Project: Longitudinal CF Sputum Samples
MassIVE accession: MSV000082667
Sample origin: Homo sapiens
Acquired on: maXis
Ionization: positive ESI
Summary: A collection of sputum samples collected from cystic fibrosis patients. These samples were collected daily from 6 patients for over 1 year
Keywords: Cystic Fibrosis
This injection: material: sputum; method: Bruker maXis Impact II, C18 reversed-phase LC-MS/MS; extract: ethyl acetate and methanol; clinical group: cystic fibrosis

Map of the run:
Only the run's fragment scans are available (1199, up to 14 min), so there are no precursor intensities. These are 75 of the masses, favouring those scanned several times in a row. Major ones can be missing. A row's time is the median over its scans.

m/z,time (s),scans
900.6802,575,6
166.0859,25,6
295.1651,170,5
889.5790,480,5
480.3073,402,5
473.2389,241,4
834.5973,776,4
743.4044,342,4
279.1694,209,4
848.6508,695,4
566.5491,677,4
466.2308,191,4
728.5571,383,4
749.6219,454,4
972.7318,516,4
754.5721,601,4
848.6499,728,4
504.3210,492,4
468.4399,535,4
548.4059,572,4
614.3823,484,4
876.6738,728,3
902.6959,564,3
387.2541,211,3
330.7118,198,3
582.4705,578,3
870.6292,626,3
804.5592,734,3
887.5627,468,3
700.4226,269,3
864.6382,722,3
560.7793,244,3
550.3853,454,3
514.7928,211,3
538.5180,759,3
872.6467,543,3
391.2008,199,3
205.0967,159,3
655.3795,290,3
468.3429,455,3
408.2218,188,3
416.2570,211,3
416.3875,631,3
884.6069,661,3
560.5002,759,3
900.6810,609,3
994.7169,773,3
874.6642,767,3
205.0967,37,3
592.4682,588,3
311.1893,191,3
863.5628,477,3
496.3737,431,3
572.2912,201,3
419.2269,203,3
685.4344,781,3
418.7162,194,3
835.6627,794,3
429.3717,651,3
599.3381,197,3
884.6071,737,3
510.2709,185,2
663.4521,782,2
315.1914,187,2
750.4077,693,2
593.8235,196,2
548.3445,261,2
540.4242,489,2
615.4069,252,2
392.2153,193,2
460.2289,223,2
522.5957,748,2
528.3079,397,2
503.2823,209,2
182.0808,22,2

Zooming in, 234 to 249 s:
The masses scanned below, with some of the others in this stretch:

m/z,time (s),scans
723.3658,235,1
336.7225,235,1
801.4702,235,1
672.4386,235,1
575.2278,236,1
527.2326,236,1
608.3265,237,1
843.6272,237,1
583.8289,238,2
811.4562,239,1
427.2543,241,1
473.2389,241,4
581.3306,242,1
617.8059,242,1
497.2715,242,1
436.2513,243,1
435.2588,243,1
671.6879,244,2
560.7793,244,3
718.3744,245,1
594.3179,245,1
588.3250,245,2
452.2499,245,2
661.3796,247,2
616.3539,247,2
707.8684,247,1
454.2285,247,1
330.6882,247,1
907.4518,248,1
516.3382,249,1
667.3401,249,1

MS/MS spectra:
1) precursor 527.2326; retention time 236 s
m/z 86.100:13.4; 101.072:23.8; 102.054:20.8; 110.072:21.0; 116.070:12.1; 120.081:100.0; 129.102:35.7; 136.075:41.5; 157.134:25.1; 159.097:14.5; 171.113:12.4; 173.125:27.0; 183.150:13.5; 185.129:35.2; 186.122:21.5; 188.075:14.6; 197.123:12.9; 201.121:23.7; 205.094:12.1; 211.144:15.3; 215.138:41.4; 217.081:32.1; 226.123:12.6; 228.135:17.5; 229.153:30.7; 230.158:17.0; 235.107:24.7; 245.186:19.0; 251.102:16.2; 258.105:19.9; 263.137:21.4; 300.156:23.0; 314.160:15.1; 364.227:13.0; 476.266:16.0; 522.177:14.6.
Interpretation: By mass alone: 171.113 C8H15N2O2+, 129.102 C6H13N2O+, 120.081 C8H10N+, 116.070 C5H10NO2+. Often a marker: 120.081 (phenylalanine immonium); isomers are possible.

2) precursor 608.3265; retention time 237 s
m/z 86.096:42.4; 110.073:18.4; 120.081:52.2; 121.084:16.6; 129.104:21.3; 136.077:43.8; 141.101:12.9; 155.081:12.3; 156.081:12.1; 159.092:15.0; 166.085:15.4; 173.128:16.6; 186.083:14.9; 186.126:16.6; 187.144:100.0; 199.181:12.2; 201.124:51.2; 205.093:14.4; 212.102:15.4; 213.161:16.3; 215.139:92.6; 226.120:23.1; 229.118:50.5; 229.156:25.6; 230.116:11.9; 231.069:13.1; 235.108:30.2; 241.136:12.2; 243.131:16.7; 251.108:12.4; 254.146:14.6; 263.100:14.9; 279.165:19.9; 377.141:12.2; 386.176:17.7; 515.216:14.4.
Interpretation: C29H46N5O9+; most likely C29H45N5O9 as [M+H]+. No structure assigned. A better scan would help confirm this. Estimated probability 0.82.
Ranked candidates for C29H45N5O9 [M+H]+:
CCC(C)C(NC(=O)C(N)C(C)O)C(=O)NC(C(=O)NC(CCC(=O)O)C(=O)NC(Cc1ccccc1)C(=O)O)C(C)C (in silico): 0.07
CC(C)CC(NC(=O)C(N)C(C)O)C(=O)NC(C(=O)NC(CCC(=O)O)C(=O)NC(Cc1ccccc1)C(=O)O)C(C)C (in silico): 0.03
none of these: 0.90
Peaks:
86.096 = C5H12N+
120.081 = C8H10N+
155.081 = C7H11N2O2+
159.092 = C10H11N2+
166.085 = C9H12NO2+
173.128 = C8H17N2O2+
186.126 = C13H16N+
187.144 = C9H19N2O2+
199.181 = C11H23N2O+
205.093 = C6H13N4O4+
212.102 = C9H14N3O3+
215.139 = C10H19N2O3+
229.118 = C10H17N2O4+
229.156 = C14H19N3+•
230.116 = C14H16NO2+
235.108 = C12H15N2O3+
243.131 = C9H17N5O3+•
279.165 = C10H23N4O5+
377.141 = C14H23N3O9+•

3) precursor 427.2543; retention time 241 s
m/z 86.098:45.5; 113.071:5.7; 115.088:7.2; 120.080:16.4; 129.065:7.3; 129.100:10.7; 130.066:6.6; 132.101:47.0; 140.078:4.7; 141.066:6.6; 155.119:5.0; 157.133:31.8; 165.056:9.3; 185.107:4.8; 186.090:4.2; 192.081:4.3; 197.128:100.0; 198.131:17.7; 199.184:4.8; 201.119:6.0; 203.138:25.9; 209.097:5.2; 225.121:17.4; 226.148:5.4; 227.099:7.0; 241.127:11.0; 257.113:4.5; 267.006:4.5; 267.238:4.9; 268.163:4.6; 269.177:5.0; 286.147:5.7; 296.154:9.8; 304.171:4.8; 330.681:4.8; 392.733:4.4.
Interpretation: C20H35N4O6+; most likely C20H34N4O6 as [M+H]+. No structure assigned. Estimated probability 0.92.
Peaks:
113.071 = C5H9N2O+
120.080 = C8H10N+
129.065 = C5H9N2O2+
141.066 = C6H9N2O2+
157.133 = C8H17N2O+
185.107 = C12H13N2+
186.090 = C12H12NO+
197.128 = C10H17N2O2+
203.138 = C9H19N2O3+
227.099 = C5H15N4O6+
257.113 = C11H17N2O5+

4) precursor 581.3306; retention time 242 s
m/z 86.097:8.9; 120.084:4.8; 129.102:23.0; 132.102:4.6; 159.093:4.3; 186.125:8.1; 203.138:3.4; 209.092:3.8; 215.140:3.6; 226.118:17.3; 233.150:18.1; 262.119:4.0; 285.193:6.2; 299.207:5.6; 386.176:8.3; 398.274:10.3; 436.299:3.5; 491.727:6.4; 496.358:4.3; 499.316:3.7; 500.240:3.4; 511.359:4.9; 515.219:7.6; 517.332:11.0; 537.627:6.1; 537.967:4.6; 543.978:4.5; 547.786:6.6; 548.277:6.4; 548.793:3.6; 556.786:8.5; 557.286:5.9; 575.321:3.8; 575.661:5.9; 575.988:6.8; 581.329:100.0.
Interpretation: By mass alone: 132.102 C6H14NO2+, 129.102 C6H13N2O+.

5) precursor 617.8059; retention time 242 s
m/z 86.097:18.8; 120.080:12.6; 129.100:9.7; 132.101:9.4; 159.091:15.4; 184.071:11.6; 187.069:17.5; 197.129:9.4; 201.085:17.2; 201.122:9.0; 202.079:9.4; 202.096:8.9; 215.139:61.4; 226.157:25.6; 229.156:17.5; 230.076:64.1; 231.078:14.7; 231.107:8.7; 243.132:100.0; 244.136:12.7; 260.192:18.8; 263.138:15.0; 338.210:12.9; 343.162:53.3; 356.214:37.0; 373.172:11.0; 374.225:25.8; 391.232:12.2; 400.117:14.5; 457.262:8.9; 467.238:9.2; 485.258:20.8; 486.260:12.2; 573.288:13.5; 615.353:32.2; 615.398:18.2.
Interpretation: By mass alone: 159.091 C10H11N2+, 120.080 C8H10N+, 86.097 C5H12N+. Often a marker: 159.091 (tryptophan immonium); isomers are possible.

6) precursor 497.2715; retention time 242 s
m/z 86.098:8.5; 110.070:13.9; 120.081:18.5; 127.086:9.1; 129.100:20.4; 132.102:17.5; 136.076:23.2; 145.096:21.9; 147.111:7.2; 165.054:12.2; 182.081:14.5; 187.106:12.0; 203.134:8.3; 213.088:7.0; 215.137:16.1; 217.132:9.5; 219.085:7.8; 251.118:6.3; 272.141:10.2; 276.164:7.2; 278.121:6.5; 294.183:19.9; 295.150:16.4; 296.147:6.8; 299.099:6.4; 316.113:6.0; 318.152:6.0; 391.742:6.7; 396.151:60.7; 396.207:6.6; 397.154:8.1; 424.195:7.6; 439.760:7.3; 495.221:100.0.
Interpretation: By mass alone: 132.102 C6H14NO2+, 120.081 C8H10N+, 110.070 C5H8N3+. Often a marker: 120.081 (phenylalanine immonium); isomers are possible.

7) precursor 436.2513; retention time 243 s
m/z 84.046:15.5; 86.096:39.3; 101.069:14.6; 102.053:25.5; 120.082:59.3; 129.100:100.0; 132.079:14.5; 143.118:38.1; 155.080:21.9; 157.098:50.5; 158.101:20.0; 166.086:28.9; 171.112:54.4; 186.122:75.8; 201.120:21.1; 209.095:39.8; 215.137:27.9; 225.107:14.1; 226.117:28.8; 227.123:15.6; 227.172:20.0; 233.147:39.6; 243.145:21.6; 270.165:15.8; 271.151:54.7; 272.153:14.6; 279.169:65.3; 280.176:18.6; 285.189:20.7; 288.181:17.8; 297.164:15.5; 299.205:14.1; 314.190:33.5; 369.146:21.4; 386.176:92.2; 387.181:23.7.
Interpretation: By mass alone: 143.118 C7H15N2O+, 86.096 C5H12N+. Often a marker: 86.096 (leucine or isoleucine immonium); isomers are possible.

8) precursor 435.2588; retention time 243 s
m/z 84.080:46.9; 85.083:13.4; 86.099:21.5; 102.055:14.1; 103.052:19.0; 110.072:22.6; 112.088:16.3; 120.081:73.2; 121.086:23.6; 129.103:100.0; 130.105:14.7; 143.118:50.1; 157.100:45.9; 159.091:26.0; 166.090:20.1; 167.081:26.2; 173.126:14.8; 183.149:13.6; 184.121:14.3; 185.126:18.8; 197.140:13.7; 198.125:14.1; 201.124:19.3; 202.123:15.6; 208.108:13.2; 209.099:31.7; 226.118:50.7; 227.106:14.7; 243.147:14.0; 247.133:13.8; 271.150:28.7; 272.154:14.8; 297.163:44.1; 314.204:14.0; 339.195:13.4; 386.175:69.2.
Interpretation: Tentative composition C22H35N4O5+.

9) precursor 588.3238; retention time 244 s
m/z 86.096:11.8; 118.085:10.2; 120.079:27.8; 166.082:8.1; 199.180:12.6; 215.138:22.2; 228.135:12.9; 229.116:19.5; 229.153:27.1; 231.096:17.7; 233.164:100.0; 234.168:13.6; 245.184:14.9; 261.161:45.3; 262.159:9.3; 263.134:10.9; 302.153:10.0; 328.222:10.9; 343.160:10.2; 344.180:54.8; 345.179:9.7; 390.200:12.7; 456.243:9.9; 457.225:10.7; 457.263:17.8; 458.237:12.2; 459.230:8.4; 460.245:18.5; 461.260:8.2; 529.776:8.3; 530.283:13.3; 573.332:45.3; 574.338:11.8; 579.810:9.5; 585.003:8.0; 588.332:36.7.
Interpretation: By mass alone: 118.085 C5H12NO2+, 86.096 C5H12N+.

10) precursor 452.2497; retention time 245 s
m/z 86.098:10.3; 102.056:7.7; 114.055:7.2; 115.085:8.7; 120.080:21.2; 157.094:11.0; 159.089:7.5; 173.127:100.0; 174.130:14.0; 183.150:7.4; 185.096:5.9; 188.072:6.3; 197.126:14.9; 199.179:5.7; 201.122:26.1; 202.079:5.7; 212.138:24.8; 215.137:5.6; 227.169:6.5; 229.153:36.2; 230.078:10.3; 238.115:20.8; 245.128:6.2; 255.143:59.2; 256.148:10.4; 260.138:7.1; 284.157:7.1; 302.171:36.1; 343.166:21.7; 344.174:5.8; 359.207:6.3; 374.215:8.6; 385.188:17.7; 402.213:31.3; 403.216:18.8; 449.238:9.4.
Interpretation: Tentative composition C20H38NO10+. This spectrum alone may not be enough to confirm it. Some main peaks are unassigned, so the spectrum may be mixed.

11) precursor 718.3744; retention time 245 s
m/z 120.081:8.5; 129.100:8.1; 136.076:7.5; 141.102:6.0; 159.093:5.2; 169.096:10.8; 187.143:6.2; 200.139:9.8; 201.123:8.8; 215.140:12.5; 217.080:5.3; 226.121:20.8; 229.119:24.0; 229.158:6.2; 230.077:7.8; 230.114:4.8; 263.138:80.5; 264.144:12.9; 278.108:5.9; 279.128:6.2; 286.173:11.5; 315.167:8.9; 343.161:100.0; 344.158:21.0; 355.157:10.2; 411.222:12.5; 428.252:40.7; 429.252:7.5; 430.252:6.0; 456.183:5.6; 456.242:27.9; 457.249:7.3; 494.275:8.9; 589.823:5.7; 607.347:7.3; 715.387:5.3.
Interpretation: C34H52N7O10+; most likely C34H51N7O10 as [M+H]+. No structure assigned. Estimated probability 0.90.
Peaks:
120.081 = C8H10N+
136.076 = C8H10NO+
141.102 = C7H13N2O+
169.096 = C6H11N5O+•
200.139 = C9H18N3O2+
201.123 = C9H17N2O3+
226.121 = C13H14N4+•
229.158 = C16H21O+
230.077 = C8H12N3O5+
230.114 = C10H12N7+
263.138 = C14H19N2O3+
278.108 = C8H16N5O6+
286.173 = C11H22N6O3+•
343.161 = C14H23N4O6+
355.157 = C10H23N6O8+
456.183 = C17H26N7O8+
457.249 = C17H37N4O10+

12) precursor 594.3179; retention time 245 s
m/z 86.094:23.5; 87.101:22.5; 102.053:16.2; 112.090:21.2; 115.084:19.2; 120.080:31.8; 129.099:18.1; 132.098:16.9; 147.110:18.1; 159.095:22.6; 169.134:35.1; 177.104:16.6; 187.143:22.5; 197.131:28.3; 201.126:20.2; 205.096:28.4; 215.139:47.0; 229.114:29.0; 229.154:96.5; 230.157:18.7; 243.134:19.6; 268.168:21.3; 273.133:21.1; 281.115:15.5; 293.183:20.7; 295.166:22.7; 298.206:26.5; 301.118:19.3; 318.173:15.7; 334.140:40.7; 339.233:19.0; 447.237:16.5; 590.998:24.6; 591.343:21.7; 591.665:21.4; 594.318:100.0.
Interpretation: By mass alone: 169.134 C9H17N2O+, 120.080 C8H10N+. Often a marker: 120.080 (phenylalanine immonium); isomers are possible.

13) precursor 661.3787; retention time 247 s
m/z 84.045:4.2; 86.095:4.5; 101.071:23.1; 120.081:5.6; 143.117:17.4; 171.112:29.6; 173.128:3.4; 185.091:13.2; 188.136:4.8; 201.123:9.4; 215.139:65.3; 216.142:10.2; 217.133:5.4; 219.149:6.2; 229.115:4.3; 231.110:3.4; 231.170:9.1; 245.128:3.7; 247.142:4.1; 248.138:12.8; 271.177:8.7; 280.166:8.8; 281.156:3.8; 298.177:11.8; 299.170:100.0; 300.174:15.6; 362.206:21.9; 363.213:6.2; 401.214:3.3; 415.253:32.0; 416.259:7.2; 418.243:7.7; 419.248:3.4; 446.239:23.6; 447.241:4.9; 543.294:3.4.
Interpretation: By mass alone: 171.112 C8H15N2O2+, 101.071 C4H9N2O+.

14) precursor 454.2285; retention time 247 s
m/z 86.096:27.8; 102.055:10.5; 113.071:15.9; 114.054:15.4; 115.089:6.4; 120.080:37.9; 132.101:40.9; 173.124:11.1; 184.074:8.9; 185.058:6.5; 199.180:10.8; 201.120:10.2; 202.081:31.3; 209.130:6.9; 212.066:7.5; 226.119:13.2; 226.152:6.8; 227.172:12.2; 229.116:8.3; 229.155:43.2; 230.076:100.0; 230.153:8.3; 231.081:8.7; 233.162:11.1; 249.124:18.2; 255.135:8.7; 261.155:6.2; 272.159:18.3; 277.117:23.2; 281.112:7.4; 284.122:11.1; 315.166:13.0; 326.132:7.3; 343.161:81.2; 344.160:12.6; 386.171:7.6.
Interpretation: By mass alone: 114.054 C5H8NO2+, 113.071 C5H9N2O+, 102.055 C4H8NO2+, 86.096 C5H12N+.

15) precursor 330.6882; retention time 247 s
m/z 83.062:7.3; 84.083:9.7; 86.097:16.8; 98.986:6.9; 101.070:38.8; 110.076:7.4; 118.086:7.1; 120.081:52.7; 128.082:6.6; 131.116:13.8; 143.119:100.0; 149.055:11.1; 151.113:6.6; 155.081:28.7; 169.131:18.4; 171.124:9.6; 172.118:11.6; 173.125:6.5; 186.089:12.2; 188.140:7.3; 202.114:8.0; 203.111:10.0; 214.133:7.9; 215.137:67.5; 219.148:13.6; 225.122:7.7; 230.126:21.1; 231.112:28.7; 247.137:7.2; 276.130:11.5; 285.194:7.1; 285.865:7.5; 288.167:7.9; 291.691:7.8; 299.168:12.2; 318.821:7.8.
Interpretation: By mass alone: 120.081 C8H10N+, 118.086 C5H12NO2+, 101.070 C4H9N2O+, 86.097 C5H12N+. Often a marker: 120.081 (phenylalanine immonium), 86.097 (leucine or isoleucine immonium); isomers are possible.

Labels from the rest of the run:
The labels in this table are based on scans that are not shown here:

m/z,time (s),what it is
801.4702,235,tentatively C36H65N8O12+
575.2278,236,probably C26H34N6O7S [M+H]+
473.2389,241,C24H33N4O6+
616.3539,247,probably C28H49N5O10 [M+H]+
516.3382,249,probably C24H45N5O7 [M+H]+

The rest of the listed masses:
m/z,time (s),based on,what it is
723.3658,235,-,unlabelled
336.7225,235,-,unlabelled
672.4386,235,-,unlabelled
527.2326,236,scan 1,unlabelled
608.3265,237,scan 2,probably C29H45N5O9 [M+H]+
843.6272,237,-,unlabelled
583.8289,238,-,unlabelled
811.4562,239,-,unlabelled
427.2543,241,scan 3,probably C20H34N4O6 [M+H]+
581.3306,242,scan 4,unlabelled
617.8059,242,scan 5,unlabelled
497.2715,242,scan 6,unlabelled
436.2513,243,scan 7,unlabelled
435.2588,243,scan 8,tentatively C22H35N4O5+
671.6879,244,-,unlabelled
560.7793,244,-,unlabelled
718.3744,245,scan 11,probably C34H51N7O10 [M+H]+
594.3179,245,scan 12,unlabelled
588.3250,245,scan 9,unlabelled
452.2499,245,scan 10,tentatively C20H38NO10+ (the spectrum may be mixed)
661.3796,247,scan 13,unlabelled
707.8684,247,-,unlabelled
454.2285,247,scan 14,unlabelled
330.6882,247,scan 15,unlabelled
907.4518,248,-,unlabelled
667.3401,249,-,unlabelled